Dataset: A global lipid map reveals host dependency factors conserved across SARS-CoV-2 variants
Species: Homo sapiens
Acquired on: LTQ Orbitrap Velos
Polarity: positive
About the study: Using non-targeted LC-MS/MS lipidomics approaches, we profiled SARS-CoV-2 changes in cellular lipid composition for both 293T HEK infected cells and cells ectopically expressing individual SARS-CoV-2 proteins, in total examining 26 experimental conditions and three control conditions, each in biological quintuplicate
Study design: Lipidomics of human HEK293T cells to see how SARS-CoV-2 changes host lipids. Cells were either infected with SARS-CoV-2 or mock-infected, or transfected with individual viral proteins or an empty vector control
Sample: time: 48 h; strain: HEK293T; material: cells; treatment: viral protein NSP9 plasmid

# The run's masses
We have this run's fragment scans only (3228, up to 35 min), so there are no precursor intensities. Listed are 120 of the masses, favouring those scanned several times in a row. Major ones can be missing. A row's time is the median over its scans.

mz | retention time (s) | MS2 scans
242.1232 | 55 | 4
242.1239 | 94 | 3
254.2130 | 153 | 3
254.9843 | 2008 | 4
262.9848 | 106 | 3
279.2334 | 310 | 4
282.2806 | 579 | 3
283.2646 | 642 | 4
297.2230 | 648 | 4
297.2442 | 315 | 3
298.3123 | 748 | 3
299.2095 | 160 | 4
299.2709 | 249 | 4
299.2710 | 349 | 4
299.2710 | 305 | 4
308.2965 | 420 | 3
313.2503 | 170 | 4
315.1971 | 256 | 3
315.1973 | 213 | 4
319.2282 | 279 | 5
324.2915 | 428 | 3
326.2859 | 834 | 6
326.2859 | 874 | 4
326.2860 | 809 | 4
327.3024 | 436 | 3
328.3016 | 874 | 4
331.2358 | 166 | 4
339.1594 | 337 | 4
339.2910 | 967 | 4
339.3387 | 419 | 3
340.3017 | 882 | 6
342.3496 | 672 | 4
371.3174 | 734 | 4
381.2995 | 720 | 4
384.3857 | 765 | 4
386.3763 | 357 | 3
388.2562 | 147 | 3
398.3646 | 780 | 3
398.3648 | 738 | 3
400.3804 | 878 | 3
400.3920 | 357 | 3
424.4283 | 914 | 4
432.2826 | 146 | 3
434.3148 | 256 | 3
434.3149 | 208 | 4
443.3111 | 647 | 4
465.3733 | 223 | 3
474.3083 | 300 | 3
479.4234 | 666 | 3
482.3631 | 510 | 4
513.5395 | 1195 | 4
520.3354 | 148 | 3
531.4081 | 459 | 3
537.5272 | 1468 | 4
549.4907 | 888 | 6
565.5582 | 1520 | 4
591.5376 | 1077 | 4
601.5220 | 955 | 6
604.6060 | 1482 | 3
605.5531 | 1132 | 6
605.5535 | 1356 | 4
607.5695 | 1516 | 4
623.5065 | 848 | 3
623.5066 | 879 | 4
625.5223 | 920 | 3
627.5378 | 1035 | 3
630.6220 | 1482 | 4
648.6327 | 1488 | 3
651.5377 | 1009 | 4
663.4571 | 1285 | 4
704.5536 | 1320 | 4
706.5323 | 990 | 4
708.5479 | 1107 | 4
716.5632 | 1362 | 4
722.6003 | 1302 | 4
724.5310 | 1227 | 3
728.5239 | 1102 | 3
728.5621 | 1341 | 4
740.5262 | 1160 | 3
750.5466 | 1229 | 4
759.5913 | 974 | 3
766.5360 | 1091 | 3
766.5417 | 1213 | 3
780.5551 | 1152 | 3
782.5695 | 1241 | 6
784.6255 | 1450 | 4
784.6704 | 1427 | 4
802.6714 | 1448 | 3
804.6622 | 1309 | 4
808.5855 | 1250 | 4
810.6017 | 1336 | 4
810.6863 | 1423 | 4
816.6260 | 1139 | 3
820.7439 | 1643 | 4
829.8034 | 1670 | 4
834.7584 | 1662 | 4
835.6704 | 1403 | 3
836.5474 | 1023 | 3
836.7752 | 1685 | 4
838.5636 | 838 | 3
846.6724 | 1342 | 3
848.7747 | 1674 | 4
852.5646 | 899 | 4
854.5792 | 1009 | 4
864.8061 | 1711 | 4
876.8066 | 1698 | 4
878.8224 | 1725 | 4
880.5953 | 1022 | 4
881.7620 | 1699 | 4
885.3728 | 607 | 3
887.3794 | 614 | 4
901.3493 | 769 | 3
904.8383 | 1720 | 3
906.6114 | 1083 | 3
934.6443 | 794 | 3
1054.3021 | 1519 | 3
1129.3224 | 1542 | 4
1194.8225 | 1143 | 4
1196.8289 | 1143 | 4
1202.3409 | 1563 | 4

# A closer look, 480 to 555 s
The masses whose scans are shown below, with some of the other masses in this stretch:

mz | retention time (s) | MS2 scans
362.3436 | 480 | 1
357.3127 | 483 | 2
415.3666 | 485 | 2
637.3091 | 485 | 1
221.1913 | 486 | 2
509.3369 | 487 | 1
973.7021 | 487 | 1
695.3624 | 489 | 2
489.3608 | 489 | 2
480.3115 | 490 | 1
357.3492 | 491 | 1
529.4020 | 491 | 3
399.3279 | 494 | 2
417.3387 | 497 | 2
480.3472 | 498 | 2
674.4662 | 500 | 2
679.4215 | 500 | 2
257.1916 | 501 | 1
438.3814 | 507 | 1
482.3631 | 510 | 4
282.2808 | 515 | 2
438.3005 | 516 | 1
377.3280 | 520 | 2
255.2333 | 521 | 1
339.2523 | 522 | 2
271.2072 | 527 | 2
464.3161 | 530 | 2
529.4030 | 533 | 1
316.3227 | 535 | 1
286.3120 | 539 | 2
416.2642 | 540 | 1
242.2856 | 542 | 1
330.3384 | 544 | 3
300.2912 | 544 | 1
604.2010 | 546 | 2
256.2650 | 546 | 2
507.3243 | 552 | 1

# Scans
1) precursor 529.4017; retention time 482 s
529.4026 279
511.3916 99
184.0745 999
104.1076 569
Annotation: Tentative formulas, best first: C32H53N2O4+ 0.82. Top candidate: [M+H]+ of C32H52N2O4. If C32H53N2O4+: peaks explained: 511.3916 C32H51N2O3+, 104.1076 C5H14NO+.

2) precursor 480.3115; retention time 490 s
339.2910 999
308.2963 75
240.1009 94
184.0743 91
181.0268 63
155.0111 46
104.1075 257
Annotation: The ion is C23H47NO7P+. Estimated probability 1.00. Class: Glycerophospholipids.
Peak formulas, by exact mass: 104.1075 C5H14NO+; 155.0111 C3H8O5P+; 181.0268 C5H10O5P+; 184.0743 C5H15NO4P+; 240.1009 C8H19NO5P+; 308.2963 C20H38NO+; 339.2910 C21H39O3+

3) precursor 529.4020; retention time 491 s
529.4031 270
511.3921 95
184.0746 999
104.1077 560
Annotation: Level 4: C32H53N2O4+.
Peak formulas, by exact mass: 104.1077 C5H14NO+; 511.3921 C32H51N2O3+; 529.4031 precursor

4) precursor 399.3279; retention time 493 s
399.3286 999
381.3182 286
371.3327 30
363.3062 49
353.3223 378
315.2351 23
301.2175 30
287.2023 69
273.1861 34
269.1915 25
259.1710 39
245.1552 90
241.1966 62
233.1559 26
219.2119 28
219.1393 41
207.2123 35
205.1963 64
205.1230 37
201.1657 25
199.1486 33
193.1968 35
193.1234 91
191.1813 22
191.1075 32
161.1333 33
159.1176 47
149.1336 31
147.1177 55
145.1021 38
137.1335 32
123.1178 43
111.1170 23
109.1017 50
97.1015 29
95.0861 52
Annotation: Ion formula probably C27H43O2+. Estimated probability 0.76.
Peak formulas, by exact mass: 95.0861 C7H11+; 97.1015 C7H13+; 109.1017 C8H13+; 111.1170 C8H15+; 123.1178 C9H15+; 137.1335 C10H17+; 145.1021 C11H13+; 147.1177 C11H15+; 149.1336 C11H17+; 159.1176 C12H15+; 161.1333 C12H17+; 191.1075 C12H15O2+; 191.1813 C14H23+; 193.1234 C12H17O2+; 193.1968 C14H25+; 199.1486 C15H19+; 201.1657 C15H21+; 205.1230 C13H17O2+; 205.1963 C15H25+; 207.2123 C15H27+; 219.1393 C14H19O2+; 219.2119 C16H27+; 233.1559 C15H21O2+; 241.1966 C18H25+; 245.1552 C16H21O2+; 259.1710 C17H23O2+; 269.1915 C19H25O+; 273.1861 C18H25O2+; 287.2023 C19H27O2+; 301.2175 C20H29O2+; 353.3223 C26H41+; 363.3062 C27H39+; 371.3327 C26H43O+; 381.3182 C27H41O+; 399.3286 precursor

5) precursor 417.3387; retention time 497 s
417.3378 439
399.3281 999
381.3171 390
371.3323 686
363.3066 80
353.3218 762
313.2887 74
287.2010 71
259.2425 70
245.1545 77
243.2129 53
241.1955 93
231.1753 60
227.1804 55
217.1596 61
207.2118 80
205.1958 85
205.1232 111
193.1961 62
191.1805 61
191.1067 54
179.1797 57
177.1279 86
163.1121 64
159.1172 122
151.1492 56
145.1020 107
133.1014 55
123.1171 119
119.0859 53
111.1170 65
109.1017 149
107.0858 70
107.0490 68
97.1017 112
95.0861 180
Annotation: The ion is C27H45O3+. Estimated probability 1.00. Class: Steroids and steroid derivatives.
Peak formulas, by exact mass: 95.0861 C7H11+; 97.1017 C7H13+; 107.0490 C7H7O+; 107.0858 C8H11+; 109.1017 C8H13+; 111.1170 C8H15+; 119.0859 C9H11+; 123.1171 C9H15+; 133.1014 C10H13+; 145.1020 C11H13+; 151.1492 C11H19+; 159.1172 C12H15+; 163.1121 C11H15O+; 177.1279 C12H17O+; 179.1797 C13H23+; 191.1805 C14H23+; 193.1961 C14H25+; 205.1232 C13H17O2+; 205.1958 C15H25+; 207.2118 C15H27+; 217.1596 C15H21O+; 227.1804 C17H23+; 231.1753 C16H23O+; 241.1955 C18H25+; 243.2129 C18H27+; 245.1545 C16H21O2+; 353.3218 C26H41+; 363.3066 C27H39+; 371.3323 C26H43O+; 381.3171 C27H41O+; 399.3281 C27H43O2+; 417.3378 precursor

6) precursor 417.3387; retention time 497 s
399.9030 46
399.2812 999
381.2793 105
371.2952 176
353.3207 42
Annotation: Ion formula probably C27H45O3+. Much of the strong signal is not assigned to this ion.

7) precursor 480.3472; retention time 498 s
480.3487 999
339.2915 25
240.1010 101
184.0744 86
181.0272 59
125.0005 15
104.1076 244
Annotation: Ion C24H51NO6P+, likely [M+H]+ of C24H50NO6P; structure open. Estimated probability 0.95. Class: Glycerophospholipids.
Peak formulas, by exact mass: 104.1076 C5H14NO+; 125.0005 C2H6O4P+; 181.0272 C5H10O5P+; 184.0744 C5H15NO4P+; 240.1010 C8H19NO5P+; 339.2915 C21H39O3+; 480.3487 precursor

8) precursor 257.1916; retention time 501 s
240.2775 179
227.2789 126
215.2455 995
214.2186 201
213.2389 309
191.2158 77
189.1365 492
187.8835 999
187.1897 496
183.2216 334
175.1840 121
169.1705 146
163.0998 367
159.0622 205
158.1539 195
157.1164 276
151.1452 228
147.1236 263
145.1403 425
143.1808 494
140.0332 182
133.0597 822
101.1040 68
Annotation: No confident match or formula.

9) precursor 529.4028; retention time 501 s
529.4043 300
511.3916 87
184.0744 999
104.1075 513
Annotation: Level 4: C32H53N2O4+.
Peak formulas, by exact mass: 104.1075 C5H14NO+; 511.3916 C32H51N2O3+; 529.4043 precursor

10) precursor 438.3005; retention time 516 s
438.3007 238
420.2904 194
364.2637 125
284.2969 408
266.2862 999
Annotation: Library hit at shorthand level: LPE O-16:1 | C21H44NO6P | [M+H]+. The chain is known only by its carbons and double bonds. Compound class: ether lysophosphatidylethanolamine.
Peak formulas, by exact mass: 266.2862 C18H36N+; 284.2969 C18H38NO+; 420.2904 C21H43NO5P+; 438.3007 precursor

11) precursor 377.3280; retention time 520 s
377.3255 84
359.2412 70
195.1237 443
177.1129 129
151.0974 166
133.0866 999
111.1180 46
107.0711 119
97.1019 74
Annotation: Ion C21H45O5+, likely [M+H]+ of C21H44O5; structure open. Estimated probability 0.98. Class: Organooxygen compounds.
Peak formulas, by exact mass: 97.1019 C7H13+; 107.0711 C4H11O3+; 111.1180 C8H15+; 151.0974 C6H15O4+; 195.1237 C8H19O5+; 377.3255 precursor

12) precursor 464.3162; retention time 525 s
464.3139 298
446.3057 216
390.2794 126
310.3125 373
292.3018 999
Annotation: [M+H]+ of LPE O-18:2, C23H46NO6P. Estimated probability 0.94.
Peak formulas, by exact mass: 292.3018 C20H38N+; 310.3125 C20H40NO+; 390.2794 C20H41NO4P+; 446.3057 C23H45NO5P+; 464.3139 precursor

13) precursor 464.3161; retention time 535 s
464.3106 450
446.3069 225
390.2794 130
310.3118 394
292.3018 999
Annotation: [M+H]+ of LPE O-18:2, C23H46NO6P. Estimated probability 0.95.
Peak formulas, by exact mass: 292.3018 C20H38N+; 310.3118 C20H40NO+; 390.2794 C20H41NO4P+; 446.3069 C23H45NO5P+

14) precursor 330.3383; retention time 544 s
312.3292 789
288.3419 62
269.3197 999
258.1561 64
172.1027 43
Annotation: Ion formula probably C20H44NO2+.

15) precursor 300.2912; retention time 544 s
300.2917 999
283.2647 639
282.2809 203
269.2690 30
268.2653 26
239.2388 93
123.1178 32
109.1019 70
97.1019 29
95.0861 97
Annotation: Likely Palmitoylethanolamide, CCCCCCCCCCCCCCCC(=O)NCCO or a close isomer (C18H37NO2, [M+H]+). Estimated probability 0.88. Class: Organonitrogen compounds.
Candidates for C18H37NO2 [M+H]+, with the chance of each: 0.37 Palmitoylethanolamide, CCCCCCCCCCCCCCCC(=O)NCCO; 0.04 2-aminoethyl hexadecanoate, CCCCCCCCCCCCCCCC(=O)OCCN; 0.59 something else
Peak formulas, by exact mass: 95.0861 C7H11+; 97.1019 C7H13+; 109.1019 C8H13+; 123.1178 C9H15+; 239.2388 C16H31O+; 268.2653 C17H34NO+; 282.2809 C18H36NO+; 283.2647 C18H35O2+; 300.2917 precursor

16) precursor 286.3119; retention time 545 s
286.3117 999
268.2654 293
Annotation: Ion formula probably C18H40NO+. A better scan would help confirm this.

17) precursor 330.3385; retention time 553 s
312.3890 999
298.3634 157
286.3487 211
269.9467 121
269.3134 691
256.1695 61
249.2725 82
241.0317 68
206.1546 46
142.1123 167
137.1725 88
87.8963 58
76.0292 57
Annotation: Ion formula probably C20H44NO2+. Much of the strong signal is not assigned to this ion.

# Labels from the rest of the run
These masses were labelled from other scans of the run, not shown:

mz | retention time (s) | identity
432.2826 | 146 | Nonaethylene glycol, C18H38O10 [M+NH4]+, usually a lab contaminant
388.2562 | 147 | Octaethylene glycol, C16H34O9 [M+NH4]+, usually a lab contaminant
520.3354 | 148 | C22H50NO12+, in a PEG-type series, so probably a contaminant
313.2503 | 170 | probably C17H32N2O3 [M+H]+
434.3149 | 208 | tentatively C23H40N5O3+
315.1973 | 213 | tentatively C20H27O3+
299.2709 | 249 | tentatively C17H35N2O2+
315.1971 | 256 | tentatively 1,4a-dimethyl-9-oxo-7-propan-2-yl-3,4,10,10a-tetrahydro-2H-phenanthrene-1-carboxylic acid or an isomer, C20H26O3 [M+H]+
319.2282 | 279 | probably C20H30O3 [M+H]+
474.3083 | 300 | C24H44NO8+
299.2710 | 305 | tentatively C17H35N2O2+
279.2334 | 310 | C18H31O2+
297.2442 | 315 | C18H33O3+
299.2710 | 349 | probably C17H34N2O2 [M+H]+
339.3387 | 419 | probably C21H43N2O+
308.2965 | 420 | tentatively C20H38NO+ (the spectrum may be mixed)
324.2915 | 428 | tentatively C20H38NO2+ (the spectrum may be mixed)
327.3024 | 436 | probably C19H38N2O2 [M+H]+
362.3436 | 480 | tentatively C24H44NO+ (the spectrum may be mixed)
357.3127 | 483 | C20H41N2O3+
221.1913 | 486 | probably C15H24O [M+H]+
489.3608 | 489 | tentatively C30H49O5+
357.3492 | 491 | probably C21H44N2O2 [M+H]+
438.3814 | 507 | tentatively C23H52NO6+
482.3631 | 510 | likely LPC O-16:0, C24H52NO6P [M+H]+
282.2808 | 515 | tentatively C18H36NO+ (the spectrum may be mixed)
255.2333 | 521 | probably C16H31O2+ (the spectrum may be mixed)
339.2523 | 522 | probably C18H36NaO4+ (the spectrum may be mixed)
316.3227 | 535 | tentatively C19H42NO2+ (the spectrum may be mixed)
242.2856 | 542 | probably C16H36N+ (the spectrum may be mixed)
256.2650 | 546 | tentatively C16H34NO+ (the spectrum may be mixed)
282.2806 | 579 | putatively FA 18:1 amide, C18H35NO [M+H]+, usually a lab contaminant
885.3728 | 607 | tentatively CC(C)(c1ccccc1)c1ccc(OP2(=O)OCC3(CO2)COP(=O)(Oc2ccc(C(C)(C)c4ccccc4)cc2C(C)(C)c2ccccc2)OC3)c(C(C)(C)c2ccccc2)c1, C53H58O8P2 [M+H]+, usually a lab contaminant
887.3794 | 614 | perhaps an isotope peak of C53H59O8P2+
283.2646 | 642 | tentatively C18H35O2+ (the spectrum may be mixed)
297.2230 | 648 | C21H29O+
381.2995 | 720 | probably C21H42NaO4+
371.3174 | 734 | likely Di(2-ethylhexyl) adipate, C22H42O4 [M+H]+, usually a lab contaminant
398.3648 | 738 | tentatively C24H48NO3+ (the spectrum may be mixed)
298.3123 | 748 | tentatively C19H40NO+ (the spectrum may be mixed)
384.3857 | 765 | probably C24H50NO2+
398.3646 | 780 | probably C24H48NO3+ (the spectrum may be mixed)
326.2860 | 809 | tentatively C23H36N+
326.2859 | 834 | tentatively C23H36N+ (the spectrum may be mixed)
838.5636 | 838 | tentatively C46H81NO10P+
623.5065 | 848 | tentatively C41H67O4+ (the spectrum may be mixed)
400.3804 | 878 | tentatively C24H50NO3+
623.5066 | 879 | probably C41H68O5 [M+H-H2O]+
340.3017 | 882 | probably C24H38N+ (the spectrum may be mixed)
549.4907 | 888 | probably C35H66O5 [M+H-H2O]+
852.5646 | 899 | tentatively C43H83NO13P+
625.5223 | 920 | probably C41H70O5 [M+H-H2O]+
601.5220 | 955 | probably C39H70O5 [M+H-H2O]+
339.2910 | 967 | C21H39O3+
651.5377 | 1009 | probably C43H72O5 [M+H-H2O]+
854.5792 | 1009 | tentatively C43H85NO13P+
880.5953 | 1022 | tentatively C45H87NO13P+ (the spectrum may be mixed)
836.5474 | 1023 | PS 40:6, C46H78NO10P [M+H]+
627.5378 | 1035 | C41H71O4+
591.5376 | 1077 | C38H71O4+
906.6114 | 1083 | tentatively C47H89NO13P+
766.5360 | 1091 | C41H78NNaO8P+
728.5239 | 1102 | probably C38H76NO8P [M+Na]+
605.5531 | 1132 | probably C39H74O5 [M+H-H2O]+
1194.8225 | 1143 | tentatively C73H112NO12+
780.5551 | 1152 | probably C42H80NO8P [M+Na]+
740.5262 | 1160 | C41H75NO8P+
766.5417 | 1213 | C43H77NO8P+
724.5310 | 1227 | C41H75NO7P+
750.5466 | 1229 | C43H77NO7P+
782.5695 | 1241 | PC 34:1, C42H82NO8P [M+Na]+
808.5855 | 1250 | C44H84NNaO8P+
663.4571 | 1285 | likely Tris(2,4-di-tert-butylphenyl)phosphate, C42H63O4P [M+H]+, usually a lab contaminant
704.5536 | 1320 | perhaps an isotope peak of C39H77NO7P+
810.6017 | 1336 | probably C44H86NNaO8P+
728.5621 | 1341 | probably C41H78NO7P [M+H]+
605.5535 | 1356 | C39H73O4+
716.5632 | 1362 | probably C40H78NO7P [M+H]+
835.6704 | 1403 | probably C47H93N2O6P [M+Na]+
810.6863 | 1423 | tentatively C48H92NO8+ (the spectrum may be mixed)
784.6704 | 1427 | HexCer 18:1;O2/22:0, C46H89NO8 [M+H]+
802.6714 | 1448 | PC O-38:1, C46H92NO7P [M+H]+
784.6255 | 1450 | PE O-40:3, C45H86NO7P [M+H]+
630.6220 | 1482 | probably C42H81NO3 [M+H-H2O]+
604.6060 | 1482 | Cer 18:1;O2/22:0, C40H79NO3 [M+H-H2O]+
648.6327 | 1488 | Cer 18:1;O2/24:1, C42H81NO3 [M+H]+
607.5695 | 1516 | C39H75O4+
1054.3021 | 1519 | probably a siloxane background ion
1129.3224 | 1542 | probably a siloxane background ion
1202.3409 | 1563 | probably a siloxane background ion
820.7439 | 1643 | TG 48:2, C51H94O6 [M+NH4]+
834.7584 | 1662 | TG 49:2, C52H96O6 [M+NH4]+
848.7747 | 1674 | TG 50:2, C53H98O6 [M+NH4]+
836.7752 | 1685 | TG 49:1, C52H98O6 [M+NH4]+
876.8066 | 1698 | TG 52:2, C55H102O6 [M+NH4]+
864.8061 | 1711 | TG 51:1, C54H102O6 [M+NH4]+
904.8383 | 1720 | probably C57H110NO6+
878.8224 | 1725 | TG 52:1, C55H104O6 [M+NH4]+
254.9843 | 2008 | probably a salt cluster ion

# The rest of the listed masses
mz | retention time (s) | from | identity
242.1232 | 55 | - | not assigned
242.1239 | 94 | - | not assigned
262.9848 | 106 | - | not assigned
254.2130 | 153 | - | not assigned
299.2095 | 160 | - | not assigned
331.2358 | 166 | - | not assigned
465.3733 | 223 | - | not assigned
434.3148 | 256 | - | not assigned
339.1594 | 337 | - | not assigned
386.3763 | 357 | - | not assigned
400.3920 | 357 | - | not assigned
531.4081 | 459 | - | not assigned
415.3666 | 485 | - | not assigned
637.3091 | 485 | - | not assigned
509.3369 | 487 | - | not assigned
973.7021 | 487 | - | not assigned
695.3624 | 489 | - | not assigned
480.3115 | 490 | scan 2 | C23H47NO7P+
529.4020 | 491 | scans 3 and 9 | C32H53N2O4+
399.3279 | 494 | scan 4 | tentatively C27H43O2+
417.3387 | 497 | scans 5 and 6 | C27H45O3+
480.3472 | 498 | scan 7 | probably C24H50NO6P [M+H]+
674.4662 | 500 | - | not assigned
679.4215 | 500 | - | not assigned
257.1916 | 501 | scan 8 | not assigned
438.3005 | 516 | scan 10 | putatively LPE O-16:1, C21H44NO6P [M+H]+
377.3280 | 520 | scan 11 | probably C21H44O5 [M+H]+
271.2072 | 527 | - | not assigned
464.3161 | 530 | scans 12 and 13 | LPE O-18:2, C23H46NO6P [M+H]+
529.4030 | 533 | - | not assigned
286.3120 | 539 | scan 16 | tentatively C18H40NO+
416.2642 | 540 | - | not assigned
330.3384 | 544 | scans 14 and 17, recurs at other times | tentatively C20H44NO2+ (perhaps background, or a peak's tail)
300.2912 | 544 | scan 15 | likely Palmitoylethanolamide or an isomer, C18H37NO2 [M+H]+
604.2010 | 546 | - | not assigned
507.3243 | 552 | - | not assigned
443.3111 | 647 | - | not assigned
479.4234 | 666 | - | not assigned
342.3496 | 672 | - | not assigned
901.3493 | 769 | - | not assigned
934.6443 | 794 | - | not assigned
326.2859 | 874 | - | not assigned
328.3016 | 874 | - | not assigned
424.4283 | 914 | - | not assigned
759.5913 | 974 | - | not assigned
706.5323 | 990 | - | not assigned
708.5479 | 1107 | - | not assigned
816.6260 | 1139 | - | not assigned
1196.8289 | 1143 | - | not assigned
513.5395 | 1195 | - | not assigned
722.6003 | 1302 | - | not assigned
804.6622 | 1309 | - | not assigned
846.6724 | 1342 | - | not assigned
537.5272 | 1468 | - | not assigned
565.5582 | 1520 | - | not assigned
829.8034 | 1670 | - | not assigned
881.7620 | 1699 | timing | probably [M+Na]+ of the molecule that gives 876.8066 (TG 52:2)

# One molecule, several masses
- At 1698 s, 2 masses probably come from one molecule, TG 52:2 (C55H102O6): 876.8066 [M+NH4]+ and 881.7620 [M+Na]+.